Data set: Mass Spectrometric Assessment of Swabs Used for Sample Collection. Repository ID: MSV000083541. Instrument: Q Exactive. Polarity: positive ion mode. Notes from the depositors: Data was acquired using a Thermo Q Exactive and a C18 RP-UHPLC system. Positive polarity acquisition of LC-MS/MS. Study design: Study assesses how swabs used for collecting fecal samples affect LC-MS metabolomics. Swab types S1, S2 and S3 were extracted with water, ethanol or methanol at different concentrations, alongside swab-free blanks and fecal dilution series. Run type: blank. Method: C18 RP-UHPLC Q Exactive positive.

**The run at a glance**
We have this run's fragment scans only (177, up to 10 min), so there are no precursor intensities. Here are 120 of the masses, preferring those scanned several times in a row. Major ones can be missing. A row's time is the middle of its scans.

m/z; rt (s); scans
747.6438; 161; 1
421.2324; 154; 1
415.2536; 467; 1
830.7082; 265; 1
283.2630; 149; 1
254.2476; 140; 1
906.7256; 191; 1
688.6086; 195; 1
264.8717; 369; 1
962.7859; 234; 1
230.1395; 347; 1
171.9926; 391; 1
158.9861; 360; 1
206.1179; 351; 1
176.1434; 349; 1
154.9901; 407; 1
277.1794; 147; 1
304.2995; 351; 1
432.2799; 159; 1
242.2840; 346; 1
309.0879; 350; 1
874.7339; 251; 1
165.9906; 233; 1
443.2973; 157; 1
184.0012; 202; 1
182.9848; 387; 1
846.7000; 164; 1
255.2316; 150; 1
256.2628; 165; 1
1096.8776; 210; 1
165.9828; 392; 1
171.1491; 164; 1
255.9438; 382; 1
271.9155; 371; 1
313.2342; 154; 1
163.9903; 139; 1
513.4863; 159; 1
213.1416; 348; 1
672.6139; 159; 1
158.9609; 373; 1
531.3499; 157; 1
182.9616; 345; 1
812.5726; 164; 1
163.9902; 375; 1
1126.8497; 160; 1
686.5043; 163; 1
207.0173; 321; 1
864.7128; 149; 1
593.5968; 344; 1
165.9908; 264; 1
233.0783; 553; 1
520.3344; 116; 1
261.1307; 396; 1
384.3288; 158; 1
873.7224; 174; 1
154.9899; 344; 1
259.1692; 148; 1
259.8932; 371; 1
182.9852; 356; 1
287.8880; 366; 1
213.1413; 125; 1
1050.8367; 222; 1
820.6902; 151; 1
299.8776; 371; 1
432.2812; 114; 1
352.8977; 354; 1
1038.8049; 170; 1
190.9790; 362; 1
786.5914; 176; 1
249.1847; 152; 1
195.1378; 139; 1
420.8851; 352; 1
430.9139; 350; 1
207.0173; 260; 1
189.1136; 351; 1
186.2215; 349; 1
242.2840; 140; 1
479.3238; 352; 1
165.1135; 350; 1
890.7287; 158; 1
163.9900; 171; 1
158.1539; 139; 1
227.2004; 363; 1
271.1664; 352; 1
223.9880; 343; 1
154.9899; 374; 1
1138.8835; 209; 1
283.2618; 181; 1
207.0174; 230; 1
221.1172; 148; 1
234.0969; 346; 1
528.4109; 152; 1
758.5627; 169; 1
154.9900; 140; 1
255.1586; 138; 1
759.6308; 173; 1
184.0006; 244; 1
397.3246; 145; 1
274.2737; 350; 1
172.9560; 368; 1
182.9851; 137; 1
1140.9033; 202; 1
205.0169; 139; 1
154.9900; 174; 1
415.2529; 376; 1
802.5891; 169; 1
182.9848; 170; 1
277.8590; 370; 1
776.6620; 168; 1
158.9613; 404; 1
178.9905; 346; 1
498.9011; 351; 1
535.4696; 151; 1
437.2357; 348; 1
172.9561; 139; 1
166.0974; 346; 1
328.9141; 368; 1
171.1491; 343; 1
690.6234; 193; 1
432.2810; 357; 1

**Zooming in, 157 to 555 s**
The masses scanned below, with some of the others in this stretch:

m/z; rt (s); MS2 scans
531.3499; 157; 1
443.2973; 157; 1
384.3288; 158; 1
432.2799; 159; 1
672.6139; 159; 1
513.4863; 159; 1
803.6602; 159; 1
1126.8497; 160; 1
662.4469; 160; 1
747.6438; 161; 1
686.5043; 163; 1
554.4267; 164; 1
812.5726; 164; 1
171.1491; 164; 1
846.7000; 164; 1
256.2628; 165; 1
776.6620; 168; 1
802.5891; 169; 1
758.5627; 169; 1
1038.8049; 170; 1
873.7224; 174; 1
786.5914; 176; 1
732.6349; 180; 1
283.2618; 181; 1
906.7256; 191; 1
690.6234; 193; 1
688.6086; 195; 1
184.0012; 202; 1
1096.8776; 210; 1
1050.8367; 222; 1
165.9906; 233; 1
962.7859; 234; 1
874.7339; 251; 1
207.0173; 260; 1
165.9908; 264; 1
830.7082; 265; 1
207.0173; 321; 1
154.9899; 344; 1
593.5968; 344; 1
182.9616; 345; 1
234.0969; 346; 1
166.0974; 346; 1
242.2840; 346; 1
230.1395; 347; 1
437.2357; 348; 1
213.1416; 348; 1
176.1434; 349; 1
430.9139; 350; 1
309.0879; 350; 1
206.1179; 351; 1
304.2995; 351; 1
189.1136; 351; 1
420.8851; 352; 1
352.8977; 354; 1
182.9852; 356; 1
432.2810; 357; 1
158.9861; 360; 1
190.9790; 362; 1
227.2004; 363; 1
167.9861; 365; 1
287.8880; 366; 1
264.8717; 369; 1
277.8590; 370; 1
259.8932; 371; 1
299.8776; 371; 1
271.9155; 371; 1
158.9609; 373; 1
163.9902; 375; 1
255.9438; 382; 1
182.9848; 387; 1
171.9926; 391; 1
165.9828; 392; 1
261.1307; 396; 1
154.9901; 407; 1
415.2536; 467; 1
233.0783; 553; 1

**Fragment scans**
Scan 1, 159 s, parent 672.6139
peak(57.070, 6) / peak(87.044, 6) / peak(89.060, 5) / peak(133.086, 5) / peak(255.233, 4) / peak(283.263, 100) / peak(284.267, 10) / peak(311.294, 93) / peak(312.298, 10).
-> Ion C40H82NO6+, likely [M+NH4]+ of C40H78O6; structure open. Estimated probability 0.95.
Structure candidates for C40H78O6 [M+NH4]+, most likely first:
  2-[2-(2-hexadecanoyloxyethoxy)ethoxy]ethyl octadecanoate, CCCCCCCCCCCCCCCCCC(=O)OCCOCCOCCOC(=O)CCCCCCCCCCCCCCC: 0.45
  CC(C)CCCCCCCCCCCCCCC(=O)OCCOCCOCCOC(=O)CCCCCCCCCCCCC(C)C (in silico): 0.04
  other: 0.51
Peak assignments:
  57.070 C4H9+
  87.044 C4H7O2+
  255.233 C16H31O2+
  283.263 C18H35O2+
  311.294 C20H39O2+

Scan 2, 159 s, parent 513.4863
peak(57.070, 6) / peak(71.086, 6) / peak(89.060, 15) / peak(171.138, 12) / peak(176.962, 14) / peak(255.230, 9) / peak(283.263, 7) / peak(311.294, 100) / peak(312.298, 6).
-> Tentative composition C32H65O4+. Estimated probability 0.86.
Peak assignments:
  57.070 C4H9+
  71.086 C5H11+
  171.138 C10H19O2+
  283.263 C18H35O2+
  311.294 C20H39O2+

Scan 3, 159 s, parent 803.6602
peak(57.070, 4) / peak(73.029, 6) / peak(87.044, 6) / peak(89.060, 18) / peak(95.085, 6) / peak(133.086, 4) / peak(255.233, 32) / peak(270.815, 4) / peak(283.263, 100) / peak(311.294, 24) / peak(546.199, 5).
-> Unknown.

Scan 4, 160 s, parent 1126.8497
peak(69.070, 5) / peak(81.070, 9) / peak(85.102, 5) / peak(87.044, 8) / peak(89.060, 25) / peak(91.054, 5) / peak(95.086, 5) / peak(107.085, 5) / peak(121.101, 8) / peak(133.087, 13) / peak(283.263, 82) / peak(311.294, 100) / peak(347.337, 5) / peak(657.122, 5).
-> Unknown.

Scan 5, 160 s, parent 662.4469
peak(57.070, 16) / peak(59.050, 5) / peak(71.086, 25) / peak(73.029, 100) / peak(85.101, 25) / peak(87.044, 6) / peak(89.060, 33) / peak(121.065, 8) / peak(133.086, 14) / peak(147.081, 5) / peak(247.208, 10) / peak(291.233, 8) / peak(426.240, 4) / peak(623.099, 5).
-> Ion C34H64NO11+, likely [M+NH4]+ of C34H60O11; structure open. Estimated probability 0.91.
Structure candidates for C34H60O11 [M+NH4]+, most likely first:
  CCCCCCCCCc1ccc(OCCOCCOCCOCCOCCOCCOCCOCCOCCOC=O)cc1 (in silico): 0.14
  CCCCCCCCCc1ccc(OCCOCCOCCOCCOCCOCCOCCOCCOCCC(=O)O)cc1: 0.13
  CCCCCCCCCc1ccc(OCCOCCOCCOCCOCCOCCOCCOCCOCC(=O)OC)cc1: 0.05
  other: 0.68
Peak assignments:
  57.070 C4H9+
  59.050 C3H7O+
  71.086 C5H11+
  73.029 C3H5O2+
  85.101 C6H13+
  87.044 C4H7O2+
  89.060 C4H9O2+
  121.065 C8H9O+
  133.086 C6H13O3+
  147.081 C10H11O+
  291.233 C19H31O2+

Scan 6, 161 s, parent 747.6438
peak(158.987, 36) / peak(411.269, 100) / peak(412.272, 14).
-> Tentative composition C42H87N2O8+. Estimated probability 0.51.
Peak assignments:
  411.269 C18H39N2O8+

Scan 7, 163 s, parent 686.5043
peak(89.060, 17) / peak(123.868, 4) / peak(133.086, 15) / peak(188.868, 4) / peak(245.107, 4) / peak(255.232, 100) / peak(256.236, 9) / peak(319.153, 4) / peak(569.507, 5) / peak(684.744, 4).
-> [M+NH4]+ of C34H68O12; a weak lead is CCCCCCCCCCCCCC(=O)OCCOCCOCCOCCOCCOCCOCCOCCOCCOCCO or something close to it. Estimated probability 0.52. Likely class: Fatty Acyls.
Structure candidates for C34H68O12 [M+NH4]+, most likely first:
  CCCCCCCCCCCCCC(=O)OCCOCCOCCOCCOCCOCCOCCOCCOCCOCCO: 0.36
  other: 0.64
Peak assignments:
  89.060 C4H9O2+
  133.086 C6H13O3+
  255.232 C16H31O2+

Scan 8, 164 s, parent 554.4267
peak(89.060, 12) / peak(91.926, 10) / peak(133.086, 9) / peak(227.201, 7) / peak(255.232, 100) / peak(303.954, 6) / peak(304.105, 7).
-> [M+NH4]+ of C28H56O9; probably CCCCCCCCCCCCCC(=O)OCCOCCOCCOCCOCCOCCOCCO or a near isomer. Estimated probability 0.71. Likely class: Fatty Acyls.
Peak assignments:
  89.060 C4H9O2+
  133.086 C6H13O3+
  227.201 C14H27O2+
  255.232 C16H31O2+

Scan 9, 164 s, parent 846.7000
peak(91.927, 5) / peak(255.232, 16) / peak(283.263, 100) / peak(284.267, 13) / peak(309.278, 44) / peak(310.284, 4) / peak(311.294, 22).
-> Ion C48H96NO10+, likely [M+NH4]+ of C48H92O10; structure open. Estimated probability 0.88. Likely class: Glycerolipids.
Structure candidates for C48H92O10 [M+NH4]+, most likely first:
  CCCCCCCCC=CCCCCCCCC(=O)OCCOCCOCCOCCOCCOCCOCCOC(=O)CCCCCCCCCCCCCCC (in silico): 0.22
  other: 0.78
Peak assignments:
  255.232 C16H31O2+
  283.263 C18H35O2+
  309.278 C20H37O2+
  311.294 C20H39O2+

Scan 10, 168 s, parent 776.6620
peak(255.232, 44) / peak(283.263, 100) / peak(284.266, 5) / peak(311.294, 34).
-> Tentative composition C44H90NO9+. Estimated probability 0.66.
Peak assignments:
  255.232 C16H31O2+
  283.263 C18H35O2+
  311.294 C20H39O2+

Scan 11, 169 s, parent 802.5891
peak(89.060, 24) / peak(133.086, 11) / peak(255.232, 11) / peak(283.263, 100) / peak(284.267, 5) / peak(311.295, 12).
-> [M+NH4]+ of C40H80O14; probably CCCCCCCCCCCCCCCC(=O)OCCOCCOCCOCCOCCOCCOCCOCCOCCOCCOCCOCCO or a near isomer. Estimated probability 0.70. Likely class: Fatty Acyls.
Peak assignments:
  89.060 C4H9O2+
  133.086 C6H13O3+
  255.232 C16H31O2+
  283.263 C18H35O2+
  311.295 C20H39O2+

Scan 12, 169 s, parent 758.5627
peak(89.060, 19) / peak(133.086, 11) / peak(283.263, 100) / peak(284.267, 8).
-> [M+NH4]+ of C38H76O13; a weak lead is CCCCCCCCCCCCCCCC(=O)OCCOCCOCCOCCOCCOCCOCCOCCOCCOCCOCCO or something close to it. Estimated probability 0.67.
Peak assignments:
  89.060 C4H9O2+
  133.086 C6H13O3+
  283.263 C18H35O2+

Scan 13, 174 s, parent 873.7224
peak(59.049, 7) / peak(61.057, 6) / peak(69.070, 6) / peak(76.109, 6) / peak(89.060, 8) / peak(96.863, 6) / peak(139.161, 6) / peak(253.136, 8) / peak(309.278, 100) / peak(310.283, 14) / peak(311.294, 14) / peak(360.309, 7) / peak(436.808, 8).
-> Not annotated.

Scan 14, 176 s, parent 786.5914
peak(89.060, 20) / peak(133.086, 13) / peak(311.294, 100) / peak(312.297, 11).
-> [M+NH4]+ of C40H80O13; a weak lead is CCCCCCCCCCCCCCCCCC(=O)OCCOCCOCCOCCOCCOCCOCCOCCOCCOCCOCCO or something close to it. Estimated probability 0.67. Likely class: Fatty Acyls.
Peak assignments:
  89.060 C4H9O2+
  133.086 C6H13O3+
  311.294 C20H39O2+

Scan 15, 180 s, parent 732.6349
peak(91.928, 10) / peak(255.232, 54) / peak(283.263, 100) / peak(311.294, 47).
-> Tentative composition C42H86NO8+. Estimated probability 0.66.
Peak assignments:
  255.232 C16H31O2+
  283.263 C18H35O2+
  311.294 C20H39O2+

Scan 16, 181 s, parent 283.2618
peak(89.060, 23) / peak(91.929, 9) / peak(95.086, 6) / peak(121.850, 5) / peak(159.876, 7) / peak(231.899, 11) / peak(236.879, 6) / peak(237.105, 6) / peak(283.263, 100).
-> Not annotated.

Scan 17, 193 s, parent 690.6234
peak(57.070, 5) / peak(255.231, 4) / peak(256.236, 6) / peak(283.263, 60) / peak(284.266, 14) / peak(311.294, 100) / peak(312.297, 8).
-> Formula candidates: C40H84NO7+, score 0.61. Under C40H84NO7+: fragment formulas: 311.294 C20H39O2+, 283.263 C18H35O2+, 255.231 C16H31O2+, 57.070 C4H9+.

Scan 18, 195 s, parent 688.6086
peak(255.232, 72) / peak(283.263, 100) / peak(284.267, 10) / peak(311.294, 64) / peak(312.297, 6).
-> Composition C40H82NO7+; not identified further. Estimated probability 0.97.
Peak assignments:
  255.232 C16H31O2+
  283.263 C18H35O2+
  311.294 C20H39O2+

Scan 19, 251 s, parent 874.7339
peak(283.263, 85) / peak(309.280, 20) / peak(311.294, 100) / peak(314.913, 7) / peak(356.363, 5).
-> Tentative composition C50H100NO10+. Estimated probability 0.54.
Peak assignments:
  283.263 C18H35O2+
  309.280 C20H37O2+
  311.294 C20H39O2+

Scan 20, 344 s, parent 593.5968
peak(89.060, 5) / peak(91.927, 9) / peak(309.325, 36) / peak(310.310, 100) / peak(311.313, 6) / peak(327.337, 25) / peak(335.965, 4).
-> Tentative composition C38H77N2O2+. This spectrum alone may not be enough to confirm it. Estimated probability 0.77.
Structure candidates for C38H76N2O2 [M+H]+, most likely first:
  CCCCCCCCCCCCCCCCCC(=O)NCCNC(=O)CCCCCCCCCCCCCCCCC: 0.52
  N-(2-aminoethyl)-N-octadecanoyloctadecanamide, CCCCCCCCCCCCCCCCCC(=O)N(CCN)C(=O)CCCCCCCCCCCCCCCCC: 0.03
  other: 0.45
Peak assignments:
  310.310 C20H40NO+
  327.337 C20H43N2O+

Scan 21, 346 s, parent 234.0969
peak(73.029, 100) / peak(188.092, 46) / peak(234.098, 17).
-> Composition C9H16NO6+; not identified further. Estimated probability 0.99. Likely class: Carboxylic acids and derivatives.
Structure candidates for C9H15NO6 [M+H]+, most likely first:
  2-[bis(2-formyloxyethyl)amino]ethyl formate, O=COCCN(CCOC=O)CCOC=O: 0.42
  3-[bis(2-formyloxyethyl)amino]propanoic acid, O=COCCN(CCOC=O)CCC(=O)O: 0.05
  3-[bis(2-carboxyethyl)amino]propanoic acid, O=C(O)CCN(CCC(=O)O)CCC(=O)O: 0.04
  other: 0.49
Peak assignments:
  73.029 C3H5O2+ (loss of C6H11NO4)
  188.092 C8H14NO4+ (loss of CH2O2)
  234.098 C9H16NO6+ precursor

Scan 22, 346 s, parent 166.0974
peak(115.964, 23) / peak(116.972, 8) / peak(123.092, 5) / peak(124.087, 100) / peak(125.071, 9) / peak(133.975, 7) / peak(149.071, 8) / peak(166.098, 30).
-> Ion C8H12N3O+, likely [M+H]+ of C8H11N3O; structure open. Estimated probability 0.92.
Peak assignments:
  123.092 C7H11N2+ (loss of HNCO)
  124.087 C6H10N3+ (loss of C2H2O)
  125.071 C6H9N2O+ (loss of C2H3N)
  149.071 C8H9N2O+ (loss of NH3)
  166.098 C8H12N3O+ precursor

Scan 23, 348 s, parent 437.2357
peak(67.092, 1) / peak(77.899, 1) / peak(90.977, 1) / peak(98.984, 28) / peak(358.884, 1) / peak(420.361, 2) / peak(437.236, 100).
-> [M+Na]+ of C18H38O10; best candidate, uncertain: Nonaethylene glycol, OCCOCCOCCOCCOCCOCCOCCOCCOCCO. This ion alone may not settle the call. Estimated probability 0.60.

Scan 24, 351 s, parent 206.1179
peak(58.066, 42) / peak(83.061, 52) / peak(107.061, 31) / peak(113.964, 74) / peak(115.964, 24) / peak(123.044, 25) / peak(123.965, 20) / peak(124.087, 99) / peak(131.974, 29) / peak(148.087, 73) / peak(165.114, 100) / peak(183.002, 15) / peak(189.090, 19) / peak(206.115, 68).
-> Unassigned.

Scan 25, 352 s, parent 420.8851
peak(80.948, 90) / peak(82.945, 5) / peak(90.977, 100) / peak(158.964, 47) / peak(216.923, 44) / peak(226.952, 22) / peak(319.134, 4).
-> Reads as inorganic or metal-containing ion. Estimated probability 0.80.

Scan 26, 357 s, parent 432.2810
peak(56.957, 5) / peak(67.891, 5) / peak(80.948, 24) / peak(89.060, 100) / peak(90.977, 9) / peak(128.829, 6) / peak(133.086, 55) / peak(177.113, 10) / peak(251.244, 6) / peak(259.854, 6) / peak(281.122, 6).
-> Unassigned.

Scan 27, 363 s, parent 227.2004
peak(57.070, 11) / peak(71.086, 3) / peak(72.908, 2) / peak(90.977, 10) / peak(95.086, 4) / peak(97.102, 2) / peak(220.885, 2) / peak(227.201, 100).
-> Composition C14H27O2+; not identified further. Estimated probability 1.00. Likely class: Fatty Acyls.
Peak assignments:
  57.070 C4H9+ (loss of C10H18O2)
  71.086 C5H11+ (loss of C9H16O2)
  95.086 C7H11+ (loss of C7H16O2)
  97.102 C7H13+ (loss of C7H14O2)
  227.201 C14H27O2+ precursor

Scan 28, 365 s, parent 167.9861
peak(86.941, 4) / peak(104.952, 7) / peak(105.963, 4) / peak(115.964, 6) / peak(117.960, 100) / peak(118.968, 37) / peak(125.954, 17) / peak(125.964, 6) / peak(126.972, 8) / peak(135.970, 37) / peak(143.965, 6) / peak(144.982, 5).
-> Reads as inorganic or metal-containing ion. Estimated probability 0.80.

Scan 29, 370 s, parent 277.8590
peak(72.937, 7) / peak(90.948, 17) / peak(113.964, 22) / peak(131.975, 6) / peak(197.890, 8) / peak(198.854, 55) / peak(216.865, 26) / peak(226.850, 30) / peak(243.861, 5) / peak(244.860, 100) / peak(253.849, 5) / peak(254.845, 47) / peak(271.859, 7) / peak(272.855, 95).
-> Reads as inorganic or metal-containing ion. Estimated probability 0.80.

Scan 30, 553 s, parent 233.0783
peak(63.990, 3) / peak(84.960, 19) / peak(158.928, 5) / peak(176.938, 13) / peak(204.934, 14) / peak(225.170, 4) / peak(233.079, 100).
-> Reads as inorganic or metal-containing ion. Estimated probability 0.80.

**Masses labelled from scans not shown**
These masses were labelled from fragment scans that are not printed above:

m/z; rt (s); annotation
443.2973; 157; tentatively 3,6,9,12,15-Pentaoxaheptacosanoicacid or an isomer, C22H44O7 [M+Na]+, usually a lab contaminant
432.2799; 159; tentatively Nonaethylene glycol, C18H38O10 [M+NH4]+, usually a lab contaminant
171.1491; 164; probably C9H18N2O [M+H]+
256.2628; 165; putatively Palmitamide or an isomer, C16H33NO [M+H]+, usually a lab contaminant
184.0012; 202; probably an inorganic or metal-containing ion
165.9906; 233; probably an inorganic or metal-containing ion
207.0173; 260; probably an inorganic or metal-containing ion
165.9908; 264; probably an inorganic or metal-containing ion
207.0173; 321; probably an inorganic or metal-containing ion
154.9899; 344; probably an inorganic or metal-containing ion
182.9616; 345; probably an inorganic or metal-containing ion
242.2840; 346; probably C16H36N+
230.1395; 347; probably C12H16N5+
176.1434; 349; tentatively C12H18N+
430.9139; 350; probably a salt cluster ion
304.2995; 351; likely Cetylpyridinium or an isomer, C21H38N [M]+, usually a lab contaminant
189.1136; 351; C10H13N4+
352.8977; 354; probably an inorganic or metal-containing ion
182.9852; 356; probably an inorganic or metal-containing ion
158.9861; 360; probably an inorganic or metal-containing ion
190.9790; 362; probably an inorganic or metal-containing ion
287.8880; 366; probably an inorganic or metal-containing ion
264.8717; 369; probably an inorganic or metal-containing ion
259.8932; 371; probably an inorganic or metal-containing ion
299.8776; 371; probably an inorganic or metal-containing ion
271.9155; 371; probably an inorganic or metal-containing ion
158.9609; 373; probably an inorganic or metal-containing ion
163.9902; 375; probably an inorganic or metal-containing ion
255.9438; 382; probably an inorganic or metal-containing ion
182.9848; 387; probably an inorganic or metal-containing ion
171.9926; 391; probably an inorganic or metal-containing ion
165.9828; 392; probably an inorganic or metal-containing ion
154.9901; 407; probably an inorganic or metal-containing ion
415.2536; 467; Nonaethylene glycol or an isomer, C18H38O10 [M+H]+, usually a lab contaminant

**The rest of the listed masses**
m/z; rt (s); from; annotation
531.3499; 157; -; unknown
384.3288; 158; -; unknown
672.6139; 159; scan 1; probably C40H78O6 [M+NH4]+
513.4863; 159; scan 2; tentatively C32H65O4+
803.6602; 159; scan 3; unknown
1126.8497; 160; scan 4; unknown
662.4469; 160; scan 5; probably C34H60O11 [M+NH4]+
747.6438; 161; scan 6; tentatively C42H87N2O8+
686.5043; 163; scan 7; tentatively CCCCCCCCCCCCCC(=O)OCCOCCOCCOCCOCCOCCOCCOCCOCCOCCO or an isomer, C34H68O12 [M+NH4]+, usually a lab contaminant
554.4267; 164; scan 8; likely CCCCCCCCCCCCCC(=O)OCCOCCOCCOCCOCCOCCOCCO or an isomer, C28H56O9 [M+NH4]+, usually a lab contaminant
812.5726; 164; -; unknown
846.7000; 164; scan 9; probably C48H92O10 [M+NH4]+
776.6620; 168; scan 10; tentatively C44H90NO9+
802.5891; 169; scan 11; likely CCCCCCCCCCCCCCCC(=O)OCCOCCOCCOCCOCCOCCOCCOCCOCCOCCOCCOCCO or an isomer, C40H80O14 [M+NH4]+, usually a lab contaminant
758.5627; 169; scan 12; tentatively CCCCCCCCCCCCCCCC(=O)OCCOCCOCCOCCOCCOCCOCCOCCOCCOCCOCCO or an isomer, C38H76O13 [M+NH4]+, usually a lab contaminant
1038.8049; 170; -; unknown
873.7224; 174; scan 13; unknown
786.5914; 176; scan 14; tentatively CCCCCCCCCCCCCCCCCC(=O)OCCOCCOCCOCCOCCOCCOCCOCCOCCOCCOCCO or an isomer, C40H80O13 [M+NH4]+, usually a lab contaminant
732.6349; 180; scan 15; tentatively C42H86NO8+
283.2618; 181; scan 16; unknown
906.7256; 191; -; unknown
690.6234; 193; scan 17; unknown
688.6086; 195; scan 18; C40H82NO7+
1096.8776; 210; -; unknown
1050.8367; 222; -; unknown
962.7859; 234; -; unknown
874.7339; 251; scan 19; tentatively C50H100NO10+
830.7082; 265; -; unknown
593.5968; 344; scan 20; tentatively C38H77N2O2+
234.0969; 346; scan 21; C9H16NO6+
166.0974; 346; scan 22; probably C8H11N3O [M+H]+
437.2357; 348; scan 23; tentatively Nonaethylene glycol, C18H38O10 [M+Na]+, usually a lab contaminant
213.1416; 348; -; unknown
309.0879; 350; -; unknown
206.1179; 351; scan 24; unknown
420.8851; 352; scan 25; probably an inorganic or metal-containing ion
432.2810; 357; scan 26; unknown
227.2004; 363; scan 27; C14H27O2+
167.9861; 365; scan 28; probably an inorganic or metal-containing ion
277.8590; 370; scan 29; probably an inorganic or metal-containing ion
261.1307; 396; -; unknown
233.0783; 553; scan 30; probably an inorganic or metal-containing ion